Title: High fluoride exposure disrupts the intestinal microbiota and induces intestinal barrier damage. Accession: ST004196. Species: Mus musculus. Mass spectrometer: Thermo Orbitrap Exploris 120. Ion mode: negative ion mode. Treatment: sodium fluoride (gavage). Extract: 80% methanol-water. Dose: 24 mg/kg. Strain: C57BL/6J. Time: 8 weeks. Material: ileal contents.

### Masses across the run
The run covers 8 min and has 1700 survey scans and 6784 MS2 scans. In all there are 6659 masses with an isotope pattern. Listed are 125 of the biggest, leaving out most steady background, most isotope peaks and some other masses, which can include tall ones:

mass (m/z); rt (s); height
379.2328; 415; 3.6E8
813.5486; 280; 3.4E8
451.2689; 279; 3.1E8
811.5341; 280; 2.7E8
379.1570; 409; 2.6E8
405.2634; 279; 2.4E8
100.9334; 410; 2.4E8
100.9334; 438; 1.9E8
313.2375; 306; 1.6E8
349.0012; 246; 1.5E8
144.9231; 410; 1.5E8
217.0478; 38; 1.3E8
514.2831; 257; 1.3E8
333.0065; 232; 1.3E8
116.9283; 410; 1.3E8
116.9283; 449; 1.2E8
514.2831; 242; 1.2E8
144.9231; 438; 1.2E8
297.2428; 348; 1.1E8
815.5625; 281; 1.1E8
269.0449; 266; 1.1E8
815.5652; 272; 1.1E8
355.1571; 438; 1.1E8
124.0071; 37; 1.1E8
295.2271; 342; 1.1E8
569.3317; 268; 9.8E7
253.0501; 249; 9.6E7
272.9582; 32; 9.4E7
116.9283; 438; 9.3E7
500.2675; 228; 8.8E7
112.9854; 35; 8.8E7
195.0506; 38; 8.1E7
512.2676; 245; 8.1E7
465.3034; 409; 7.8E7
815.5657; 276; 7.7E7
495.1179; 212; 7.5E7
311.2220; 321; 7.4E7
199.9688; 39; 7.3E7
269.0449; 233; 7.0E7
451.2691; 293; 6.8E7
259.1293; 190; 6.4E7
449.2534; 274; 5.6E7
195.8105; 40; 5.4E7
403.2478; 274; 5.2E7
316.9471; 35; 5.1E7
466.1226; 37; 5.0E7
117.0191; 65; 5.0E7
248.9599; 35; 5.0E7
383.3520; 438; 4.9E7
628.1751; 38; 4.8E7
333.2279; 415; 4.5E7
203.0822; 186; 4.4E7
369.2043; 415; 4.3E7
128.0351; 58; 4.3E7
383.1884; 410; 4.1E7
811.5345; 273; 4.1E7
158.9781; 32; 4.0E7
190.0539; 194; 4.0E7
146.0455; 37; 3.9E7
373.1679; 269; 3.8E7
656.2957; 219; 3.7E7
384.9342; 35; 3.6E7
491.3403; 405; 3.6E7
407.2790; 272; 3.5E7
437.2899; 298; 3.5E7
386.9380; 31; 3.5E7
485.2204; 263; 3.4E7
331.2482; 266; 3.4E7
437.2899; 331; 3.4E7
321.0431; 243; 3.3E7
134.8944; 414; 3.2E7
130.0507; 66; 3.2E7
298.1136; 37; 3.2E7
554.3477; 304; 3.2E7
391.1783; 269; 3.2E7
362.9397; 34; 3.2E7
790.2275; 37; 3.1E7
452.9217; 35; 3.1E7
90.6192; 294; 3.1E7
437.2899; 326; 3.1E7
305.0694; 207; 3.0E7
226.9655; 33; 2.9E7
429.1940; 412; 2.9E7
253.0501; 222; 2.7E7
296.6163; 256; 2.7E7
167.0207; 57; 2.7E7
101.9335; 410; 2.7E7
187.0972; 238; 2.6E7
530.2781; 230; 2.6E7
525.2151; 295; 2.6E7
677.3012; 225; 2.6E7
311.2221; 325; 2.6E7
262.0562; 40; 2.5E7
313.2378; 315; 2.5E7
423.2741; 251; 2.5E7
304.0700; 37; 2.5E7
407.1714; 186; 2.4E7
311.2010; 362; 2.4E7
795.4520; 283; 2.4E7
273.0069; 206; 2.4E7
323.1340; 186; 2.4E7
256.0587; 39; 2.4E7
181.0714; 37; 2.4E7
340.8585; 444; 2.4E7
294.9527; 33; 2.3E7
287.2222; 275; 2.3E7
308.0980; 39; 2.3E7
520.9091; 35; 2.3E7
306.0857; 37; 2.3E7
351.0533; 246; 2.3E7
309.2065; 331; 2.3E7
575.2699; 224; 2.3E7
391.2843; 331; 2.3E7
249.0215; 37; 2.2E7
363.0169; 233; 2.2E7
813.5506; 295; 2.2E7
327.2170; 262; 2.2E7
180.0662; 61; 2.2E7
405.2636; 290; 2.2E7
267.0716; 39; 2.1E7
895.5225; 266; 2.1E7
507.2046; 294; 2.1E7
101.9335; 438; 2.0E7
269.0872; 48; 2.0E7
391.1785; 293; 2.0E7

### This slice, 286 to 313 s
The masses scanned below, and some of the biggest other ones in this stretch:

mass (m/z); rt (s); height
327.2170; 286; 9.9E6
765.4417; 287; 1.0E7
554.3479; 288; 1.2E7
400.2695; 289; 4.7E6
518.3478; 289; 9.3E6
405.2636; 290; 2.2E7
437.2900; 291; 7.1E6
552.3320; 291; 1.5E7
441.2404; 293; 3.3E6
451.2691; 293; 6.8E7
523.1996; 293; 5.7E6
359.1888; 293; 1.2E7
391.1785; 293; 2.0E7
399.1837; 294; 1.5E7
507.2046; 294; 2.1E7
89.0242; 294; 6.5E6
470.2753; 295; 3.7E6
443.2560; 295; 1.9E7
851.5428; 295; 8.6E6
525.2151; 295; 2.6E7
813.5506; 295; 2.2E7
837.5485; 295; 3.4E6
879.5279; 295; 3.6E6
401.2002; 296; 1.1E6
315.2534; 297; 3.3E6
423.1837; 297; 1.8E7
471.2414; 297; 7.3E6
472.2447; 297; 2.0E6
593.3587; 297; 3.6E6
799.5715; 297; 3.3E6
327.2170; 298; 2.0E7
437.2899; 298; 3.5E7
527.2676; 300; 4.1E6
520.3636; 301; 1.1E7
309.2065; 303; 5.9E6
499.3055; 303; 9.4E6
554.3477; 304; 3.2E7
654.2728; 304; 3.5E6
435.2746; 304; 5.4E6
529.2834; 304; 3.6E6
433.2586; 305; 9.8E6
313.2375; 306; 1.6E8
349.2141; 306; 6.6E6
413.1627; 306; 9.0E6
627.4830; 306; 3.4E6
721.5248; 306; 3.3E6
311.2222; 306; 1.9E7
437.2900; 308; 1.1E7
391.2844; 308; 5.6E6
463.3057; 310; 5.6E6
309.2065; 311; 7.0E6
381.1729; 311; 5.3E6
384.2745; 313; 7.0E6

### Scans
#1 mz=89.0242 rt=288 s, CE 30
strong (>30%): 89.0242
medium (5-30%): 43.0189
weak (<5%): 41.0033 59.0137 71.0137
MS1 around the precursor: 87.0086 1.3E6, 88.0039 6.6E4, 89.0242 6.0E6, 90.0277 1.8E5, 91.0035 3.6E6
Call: The ion is C3H5O3-. (p = 1.00).
Peak assignments: 89.0242 C3H5O3- (precursor); 71.0137 C3H3O2- (H2O lost); 59.0137 C2H3O2- (CH2O lost); 43.0189 C2H3O- (CH2O2 lost); 41.0033 C2HO- (CH4O2 lost)

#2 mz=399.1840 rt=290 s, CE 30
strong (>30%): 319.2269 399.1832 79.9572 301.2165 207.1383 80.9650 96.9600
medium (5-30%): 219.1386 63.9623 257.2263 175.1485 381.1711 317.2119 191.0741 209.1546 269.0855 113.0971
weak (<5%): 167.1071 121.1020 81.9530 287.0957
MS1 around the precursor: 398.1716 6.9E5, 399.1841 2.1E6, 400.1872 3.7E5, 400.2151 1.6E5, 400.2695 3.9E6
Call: Likely formula C20H32O6S ([M-H]-, ion C20H31O6S-). (p = 0.99).
Peak assignments: 399.1832 C20H31O6S- (precursor); 319.2269 C20H31O3- (SO3 lost); 317.2119 C20H29O3- (H2O3S lost); 301.2165 C20H29O2- (H2O4S lost); 287.0957 C13H19O5S-; 269.0855 C13H17O4S-; 257.2263 C19H29-; 219.1386 C14H19O2-; 209.1546 C13H21O2-; 207.1383 C13H19O2-; 191.0741 C8H15O3S-; 175.1485 C13H19-; 167.1071 C10H15O2-; 121.1020 C9H13-; 113.0971 C7H13O-; 96.9600 HO4S-; 80.9650 HO3S-

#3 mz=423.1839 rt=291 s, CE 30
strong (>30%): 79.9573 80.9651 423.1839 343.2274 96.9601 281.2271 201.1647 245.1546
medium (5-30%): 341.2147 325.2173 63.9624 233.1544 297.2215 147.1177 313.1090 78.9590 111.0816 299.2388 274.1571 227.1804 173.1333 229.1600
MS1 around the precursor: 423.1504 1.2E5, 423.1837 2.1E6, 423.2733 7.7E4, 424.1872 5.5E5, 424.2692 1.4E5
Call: The ion is C22H31O6S-. (p = 0.99).
Peak assignments: 423.1839 C22H31O6S- (precursor); 343.2274 C22H31O3- (SO3 lost); 325.2173 C22H29O2- (H2O4S lost); 297.2215 C21H29O-; 281.2271 C21H29-; 245.1546 C16H21O2-; 233.1544 C15H21O2-; 229.1600 C16H21O-; 227.1804 C17H23-; 201.1647 C15H21-; 173.1333 C13H17-; 147.1177 C11H15-; 111.0816 C7H11O-; 96.9601 HO4S-; 80.9651 HO3S-

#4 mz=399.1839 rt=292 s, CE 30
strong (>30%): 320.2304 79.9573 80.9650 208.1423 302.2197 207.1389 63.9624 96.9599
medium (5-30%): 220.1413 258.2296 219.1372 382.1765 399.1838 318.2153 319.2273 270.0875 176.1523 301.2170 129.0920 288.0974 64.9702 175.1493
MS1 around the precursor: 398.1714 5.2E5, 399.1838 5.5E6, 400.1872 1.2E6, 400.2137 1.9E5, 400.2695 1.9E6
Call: The ion is C20H31O6S-. This scan alone may not settle the call.

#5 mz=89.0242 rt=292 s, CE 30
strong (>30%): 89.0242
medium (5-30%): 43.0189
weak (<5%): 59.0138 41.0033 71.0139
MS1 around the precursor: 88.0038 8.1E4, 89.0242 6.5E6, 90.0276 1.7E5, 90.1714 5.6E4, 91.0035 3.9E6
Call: The ion is C3H5O3-. May be an in-source fragment. (p = 1.00).
Peak assignments: 89.0242 C3H5O3- (precursor); 71.0139 C3H3O2- (H2O lost); 59.0138 C2H3O2- (CH2O lost); 43.0189 C2H3O- (CH2O2 lost); 41.0033 C2HO- (CH4O2 lost)

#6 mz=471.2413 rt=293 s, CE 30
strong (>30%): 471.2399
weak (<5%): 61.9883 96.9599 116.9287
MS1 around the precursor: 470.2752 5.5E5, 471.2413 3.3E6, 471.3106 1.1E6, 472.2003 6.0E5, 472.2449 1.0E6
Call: The ion is C24H39O7S-. This scan alone may not settle the call.

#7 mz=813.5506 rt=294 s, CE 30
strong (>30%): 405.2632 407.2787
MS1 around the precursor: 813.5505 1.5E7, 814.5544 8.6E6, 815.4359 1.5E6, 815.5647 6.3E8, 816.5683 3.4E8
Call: Best ion formula, uncertain: C48H77O10-. This ion alone may not settle the call. (p = 0.55).
Peak assignments: 407.2787 C24H39O5-; 405.2632 C24H37O5-

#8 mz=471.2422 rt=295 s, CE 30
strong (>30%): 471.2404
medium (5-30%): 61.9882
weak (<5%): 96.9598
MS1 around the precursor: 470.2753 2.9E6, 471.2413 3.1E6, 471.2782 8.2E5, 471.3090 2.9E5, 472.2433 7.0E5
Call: The ion is C24H39O7S-. This scan alone may not settle the call.

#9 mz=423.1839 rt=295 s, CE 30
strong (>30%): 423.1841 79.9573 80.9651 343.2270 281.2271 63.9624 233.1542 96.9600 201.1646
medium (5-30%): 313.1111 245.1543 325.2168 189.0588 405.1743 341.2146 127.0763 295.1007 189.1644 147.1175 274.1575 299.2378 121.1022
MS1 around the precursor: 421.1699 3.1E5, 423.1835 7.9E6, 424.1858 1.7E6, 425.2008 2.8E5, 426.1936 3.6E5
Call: Likely formula C22H32O6S ([M-H]-, ion C22H31O6S-). (p = 0.99).
Peak assignments: 423.1841 C22H31O6S- (precursor); 405.1743 C22H29O5S- (H2O lost); 343.2270 C22H31O3- (SO3 lost); 325.2168 C22H29O2- (H2O4S lost); 313.1111 C15H21O5S-; 299.2378 C21H31O-; 295.1007 C15H19O4S-; 281.2271 C21H29-; 245.1543 C16H21O2-; 233.1542 C15H21O2-; 201.1646 C15H21-; 189.1644 C14H21-; 189.0588 C8H13O3S-; 147.1175 C11H15-; 127.0763 C7H11O2-; 121.1022 C9H13-; 96.9600 HO4S-; 80.9651 HO3S-

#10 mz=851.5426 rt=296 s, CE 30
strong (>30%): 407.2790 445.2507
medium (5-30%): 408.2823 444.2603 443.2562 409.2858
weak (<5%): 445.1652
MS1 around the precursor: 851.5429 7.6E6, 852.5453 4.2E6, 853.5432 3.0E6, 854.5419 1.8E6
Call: The ion is C48H80ClO10-. This ion alone may not settle the call. (p = 0.96).
Peak assignments: 445.2507 C27H38ClO3-; 443.2562 C24H40ClO5-; 407.2790 C24H39O5-

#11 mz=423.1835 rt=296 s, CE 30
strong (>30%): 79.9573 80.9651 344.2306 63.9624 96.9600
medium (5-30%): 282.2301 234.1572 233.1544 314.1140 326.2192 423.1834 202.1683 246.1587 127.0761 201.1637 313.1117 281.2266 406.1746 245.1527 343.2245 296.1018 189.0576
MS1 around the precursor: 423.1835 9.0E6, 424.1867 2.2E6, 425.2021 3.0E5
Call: Likely formula C22H32O6S ([M-H]-, ion C22H31O6S-). This scan alone may not settle the call. (p = 0.92).
Peak assignments: 423.1834 C22H31O6S- (precursor); 313.1117 C15H21O5S-; 281.2266 C21H29-; 233.1544 C15H21O2-; 201.1637 C15H21-; 127.0761 C7H11O2-; 96.9600 HO4S-; 80.9651 HO3S-

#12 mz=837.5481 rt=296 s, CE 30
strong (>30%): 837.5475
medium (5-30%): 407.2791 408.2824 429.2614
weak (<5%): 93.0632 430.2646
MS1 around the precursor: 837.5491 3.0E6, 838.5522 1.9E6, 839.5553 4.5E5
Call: The ion is C48H78NaO10-. This ion alone may not settle the call. (p = 0.96).
Peak assignments: 837.5475 C48H78NaO10- (precursor); 429.2614 C24H38NaO5-; 407.2791 C24H39O5-

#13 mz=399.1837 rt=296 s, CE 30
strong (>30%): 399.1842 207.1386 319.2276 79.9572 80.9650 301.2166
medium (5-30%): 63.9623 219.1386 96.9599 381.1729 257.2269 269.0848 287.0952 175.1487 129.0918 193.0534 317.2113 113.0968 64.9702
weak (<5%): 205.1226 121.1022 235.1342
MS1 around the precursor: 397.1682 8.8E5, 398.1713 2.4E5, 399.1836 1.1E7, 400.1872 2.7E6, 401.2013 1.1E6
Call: Likely formula C20H32O6S ([M-H]-, ion C20H31O6S-). (p = 0.99).
Peak assignments: 399.1842 C20H31O6S- (precursor); 381.1729 C20H29O5S- (H2O lost); 319.2276 C20H31O3- (SO3 lost); 317.2113 C20H29O3- (H2O3S lost); 301.2166 C20H29O2- (H2O4S lost); 287.0952 C13H19O5S-; 269.0848 C13H17O4S-; 257.2269 C19H29-; 235.1342 C14H19O3-; 219.1386 C14H19O2-; 207.1386 C13H19O2-; 205.1226 C13H17O2-; 193.0534 C7H13O4S-; 175.1487 C13H19-; 129.0918 C7H13O2-; 121.1022 C9H13-; 113.0968 C7H13O-; 96.9599 HO4S-; 80.9650 HO3S-; 64.9702 HO2S-

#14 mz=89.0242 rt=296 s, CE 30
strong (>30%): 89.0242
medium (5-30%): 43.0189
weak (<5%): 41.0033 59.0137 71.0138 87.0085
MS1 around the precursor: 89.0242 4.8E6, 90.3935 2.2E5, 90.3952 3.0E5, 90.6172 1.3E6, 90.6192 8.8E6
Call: The ion is C3H5O3-. May be an in-source fragment. (p = 1.00).
Peak assignments: 89.0242 C3H5O3- (precursor); 71.0138 C3H3O2- (H2O lost); 59.0137 C2H3O2- (CH2O lost); 43.0189 C2H3O- (CH2O2 lost); 41.0033 C2HO- (CH4O2 lost)

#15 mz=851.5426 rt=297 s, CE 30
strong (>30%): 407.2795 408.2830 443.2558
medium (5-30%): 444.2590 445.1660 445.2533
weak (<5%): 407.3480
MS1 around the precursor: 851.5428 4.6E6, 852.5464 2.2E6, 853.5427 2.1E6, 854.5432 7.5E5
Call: The ion is C48H80ClO10-. This ion alone may not settle the call. (p = 0.96).
Peak assignments: 445.2533 C33H33O-; 444.2590 C31H37Cl-•; 443.2558 C24H40ClO5-; 407.2795 C24H39O5-

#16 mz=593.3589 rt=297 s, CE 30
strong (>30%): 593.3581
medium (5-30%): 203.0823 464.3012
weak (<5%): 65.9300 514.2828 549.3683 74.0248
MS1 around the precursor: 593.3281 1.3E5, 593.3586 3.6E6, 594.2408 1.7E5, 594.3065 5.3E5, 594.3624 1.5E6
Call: Trp-CA, CC(CCC(=O)NC(Cc1c[nH]c2ccccc12)C(=O)O)C1CCC2C3C(O)CC4CC(O)CCC4(C)C3CC(O)C12C or a close isomer (C35H50N2O6, [M-H]-). (p = 0.91).
Possible structures for C35H50N2O6 [M-H]- (probability): Trp-CA, CC(CCC(=O)NC(Cc1c[nH]c2ccccc12)C(=O)O)C1CCC2C3C(O)CC4CC(O)CCC4(C)C3CC(O)C12C: 0.20; CC(CCC(=O)n1cc(CC(N)C(=O)O)c2ccccc21)C1CCC2C3C(O)CC4CC(O)CCC4(C)C3CC(O)C12C: 0.04; CC(CCC(=O)NC(Cc1c[nH]c2ccccc12)C(=O)O)C1C(O)CC2C3C(O)CC4CC(O)CCC4(C)C3CCC21C (in silico): 0.03; none of these: 0.73
Peak assignments: 593.3581 C35H49N2O6- (precursor); 549.3683 C34H49N2O4- (CO2 lost); 514.2828 C32H38N2O4-•; 464.3012 C26H42NO6-; 203.0823 C11H11N2O2-; 74.0248 C2H4NO2-

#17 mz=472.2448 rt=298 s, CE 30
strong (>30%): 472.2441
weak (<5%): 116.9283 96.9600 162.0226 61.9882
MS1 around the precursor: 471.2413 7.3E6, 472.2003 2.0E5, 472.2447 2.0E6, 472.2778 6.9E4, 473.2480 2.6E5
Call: The ion is C24H39O7S-. What was isolated is the M+1 isotope of that ion.

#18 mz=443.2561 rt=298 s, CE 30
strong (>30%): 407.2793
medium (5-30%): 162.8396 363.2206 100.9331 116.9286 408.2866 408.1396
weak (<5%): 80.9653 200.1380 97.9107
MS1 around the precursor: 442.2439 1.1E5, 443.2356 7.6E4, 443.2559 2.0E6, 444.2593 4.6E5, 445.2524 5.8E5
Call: [M+Cl]- of C24H40O5; best candidate, uncertain: cholic acid, CC(CCC(=O)O)C1CCC2C3C(O)CC4CC(O)CCC4(C)C3CC(O)C12C. (p = 0.61). Class: Steroids and steroid derivatives.
Possible structures for C24H40O5 [M+Cl]- (probability): cholic acid, CC(CCC(=O)O)C1CCC2C3C(O)CC4CC(O)CCC4(C)C3CC(O)C12C: 0.61; 3alpha,11beta,12beta-Trihydroxy-5beta-cholan-24-oic Acid, CC(CCC(=O)O)C1CCC2C3CCC4CC(O)CCC4(C)C3C(O)C(O)C12C: 0.07; Muricholic acid, CC(CCC(=O)O)C1CCC2C3C(O)C(O)C4CC(O)CCC4(C)C3CCC12C: 0.07; 1,3,12-Trihydroxycholan-24-oic acid, CC(CCC(=O)O)C1CCC2C3CCC4CC(O)CC(O)C4(C)C3CC(O)C12C: 0.05; CC(CCC(=O)O)C1CCC2C3C(O)CC4CC(O)CCC4(C)C3C(O)CC12C: 0.04; none of these: 0.16
Peak assignments: 407.2793 C24H39O5- (HCl lost)

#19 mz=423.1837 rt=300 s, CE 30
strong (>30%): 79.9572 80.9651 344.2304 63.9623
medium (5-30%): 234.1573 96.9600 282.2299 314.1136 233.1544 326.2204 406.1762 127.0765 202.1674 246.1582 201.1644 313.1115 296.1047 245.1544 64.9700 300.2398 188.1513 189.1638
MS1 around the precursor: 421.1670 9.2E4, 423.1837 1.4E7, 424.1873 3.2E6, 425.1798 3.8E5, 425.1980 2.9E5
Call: Likely formula C22H32O6S ([M-H]-, ion C22H31O6S-). This scan alone may not settle the call. (p = 0.92).
Peak assignments: 313.1115 C15H21O5S-; 245.1544 C16H21O2-; 233.1544 C15H21O2-; 201.1644 C15H21-; 189.1638 C14H21-; 127.0765 C7H11O2-; 96.9600 HO4S-; 80.9651 HO3S-; 64.9700 HO2S-

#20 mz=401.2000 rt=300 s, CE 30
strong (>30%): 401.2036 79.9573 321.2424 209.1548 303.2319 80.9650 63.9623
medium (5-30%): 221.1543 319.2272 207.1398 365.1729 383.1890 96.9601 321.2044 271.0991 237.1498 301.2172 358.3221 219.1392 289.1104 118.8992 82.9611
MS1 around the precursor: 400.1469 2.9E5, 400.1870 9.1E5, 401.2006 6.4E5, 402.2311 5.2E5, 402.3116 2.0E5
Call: Losses from the precursor: H2O to 383.1890, SO3 to 321.2424. Candidate ion formulas, none certain: C20H33O6S- 0.87. If right, neutral C20H34O6S, [M-H]-. Assuming C20H33O6S-: fragments: 383.1890 C20H31O5S-, 321.2424 C20H33O3-, 319.2272 C20H31O3-, 303.2319 C20H31O2-, 301.2172 C20H29O2-, 289.1104 C13H21O5S-, 237.1498 C14H21O3-, 221.1543 C14H21O2-, 219.1392 C14H19O2-, 209.1548 C13H21O2-, 96.9601 HO4S-, 80.9650 HO3S-. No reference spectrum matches.

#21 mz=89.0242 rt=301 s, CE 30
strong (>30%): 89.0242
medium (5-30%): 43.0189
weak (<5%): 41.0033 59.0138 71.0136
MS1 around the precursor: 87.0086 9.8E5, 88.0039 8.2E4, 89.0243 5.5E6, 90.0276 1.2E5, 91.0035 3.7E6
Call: The ion is C3H5O3-. (p = 1.00).
Peak assignments: 89.0242 C3H5O3- (precursor); 71.0136 C3H3O2- (H2O lost); 59.0138 C2H3O2- (CH2O lost); 43.0189 C2H3O- (CH2O2 lost); 41.0033 C2HO- (CH4O2 lost)

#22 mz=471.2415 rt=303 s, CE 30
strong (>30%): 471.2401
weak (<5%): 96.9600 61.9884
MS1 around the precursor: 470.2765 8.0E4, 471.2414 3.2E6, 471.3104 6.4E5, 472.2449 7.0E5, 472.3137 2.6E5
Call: The ion is C24H39O7S-. (p = 1.00). Class: Steroids and steroid derivatives.
Peak assignments: 471.2401 C24H39O7S- (precursor); 96.9600 HO4S-

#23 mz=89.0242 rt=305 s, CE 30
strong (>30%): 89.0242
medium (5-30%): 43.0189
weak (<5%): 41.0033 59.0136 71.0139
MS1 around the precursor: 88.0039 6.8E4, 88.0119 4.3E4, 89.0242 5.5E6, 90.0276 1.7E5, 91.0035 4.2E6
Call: The ion is C3H5O3-. May be an in-source fragment. (p = 1.00).
Peak assignments: 89.0242 C3H5O3- (precursor); 71.0139 C3H3O2- (H2O lost); 59.0136 C2H3O2- (CH2O lost); 43.0189 C2H3O- (CH2O2 lost); 41.0033 C2HO- (CH4O2 lost)

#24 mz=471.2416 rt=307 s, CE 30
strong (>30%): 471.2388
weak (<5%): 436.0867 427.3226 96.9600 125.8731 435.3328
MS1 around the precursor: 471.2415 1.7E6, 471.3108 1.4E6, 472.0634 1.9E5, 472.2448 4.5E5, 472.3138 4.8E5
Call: The ion is C24H39O7S-. This scan alone may not settle the call.

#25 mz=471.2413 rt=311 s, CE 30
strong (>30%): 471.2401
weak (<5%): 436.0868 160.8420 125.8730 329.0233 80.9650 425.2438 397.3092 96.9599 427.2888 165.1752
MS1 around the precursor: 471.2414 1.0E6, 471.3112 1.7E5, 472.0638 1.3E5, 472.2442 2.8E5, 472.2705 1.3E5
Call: The ion is C24H39O7S-. This scan alone may not settle the call.

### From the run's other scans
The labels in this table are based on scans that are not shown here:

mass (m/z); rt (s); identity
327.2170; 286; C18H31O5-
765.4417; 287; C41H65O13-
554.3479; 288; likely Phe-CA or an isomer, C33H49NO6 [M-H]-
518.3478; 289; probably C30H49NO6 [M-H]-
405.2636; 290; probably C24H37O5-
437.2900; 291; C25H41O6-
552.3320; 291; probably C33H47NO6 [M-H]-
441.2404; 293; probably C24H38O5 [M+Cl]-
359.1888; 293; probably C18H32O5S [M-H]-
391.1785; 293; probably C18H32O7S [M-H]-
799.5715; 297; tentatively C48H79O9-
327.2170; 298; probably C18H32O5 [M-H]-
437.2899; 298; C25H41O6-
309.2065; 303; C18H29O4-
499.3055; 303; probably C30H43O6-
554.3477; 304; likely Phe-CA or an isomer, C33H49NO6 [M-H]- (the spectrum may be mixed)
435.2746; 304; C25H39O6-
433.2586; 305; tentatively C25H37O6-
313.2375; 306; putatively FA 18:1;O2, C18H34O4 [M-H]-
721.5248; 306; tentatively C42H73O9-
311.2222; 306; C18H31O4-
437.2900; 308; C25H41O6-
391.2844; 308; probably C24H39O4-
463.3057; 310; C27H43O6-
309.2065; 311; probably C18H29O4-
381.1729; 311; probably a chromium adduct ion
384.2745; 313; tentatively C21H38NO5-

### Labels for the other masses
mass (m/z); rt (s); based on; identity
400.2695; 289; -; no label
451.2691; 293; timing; probably [M+HCOO]- of the molecule that gives 441.2404 (C24H38O5)
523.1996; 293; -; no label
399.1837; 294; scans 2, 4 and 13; probably C20H32O6S [M-H]-
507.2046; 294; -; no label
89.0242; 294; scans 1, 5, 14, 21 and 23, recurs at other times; C3H5O3- (perhaps background, or a peak's tail)
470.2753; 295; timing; probably [M+NO3]- of the molecule that gives 443.2560 (tentatively cholic acid)
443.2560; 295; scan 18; tentatively cholic acid, C24H40O5 [M+Cl]-
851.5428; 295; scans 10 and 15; probably C48H80ClO10-
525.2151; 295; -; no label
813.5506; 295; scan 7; tentatively C48H77O10-
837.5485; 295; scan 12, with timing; probably [2M+Na-2H]- of the molecule that gives 443.2560 (tentatively cholic acid)
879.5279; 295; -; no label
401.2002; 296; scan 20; no label
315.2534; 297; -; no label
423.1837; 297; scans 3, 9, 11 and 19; probably C22H32O6S [M-H]-
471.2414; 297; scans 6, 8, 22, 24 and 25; probably C24H39O7S-
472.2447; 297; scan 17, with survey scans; probably an isotope peak of 471.2414
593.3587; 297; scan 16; Trp-CA or an isomer, C35H50N2O6 [M-H]-
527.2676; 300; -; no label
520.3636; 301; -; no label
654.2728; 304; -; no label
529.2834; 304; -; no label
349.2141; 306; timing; probably [M+Cl]- of the molecule that gives 313.2375 (putatively FA 18:1;O2)
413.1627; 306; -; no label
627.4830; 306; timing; probably [2M-H]- of the molecule that gives 313.2375 (putatively FA 18:1;O2)

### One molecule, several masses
- At 293 s, 2 masses probably come from one molecule, C24H38O5: 441.2404 [M+Cl]- and 451.2691 [M+HCOO]-.
- At 295 s, 3 masses probably come from one molecule, tentatively cholic acid (C24H40O5): 443.2560 [M+Cl]-, 470.2753 [M+NO3]- and 837.5485 [2M+Na-2H]-.
- At 306 s, 3 masses probably come from one molecule, putatively FA 18:1;O2 (C18H34O4): 313.2375 [M-H]-, 349.2141 [M+Cl]- and 627.4830 [2M-H]-.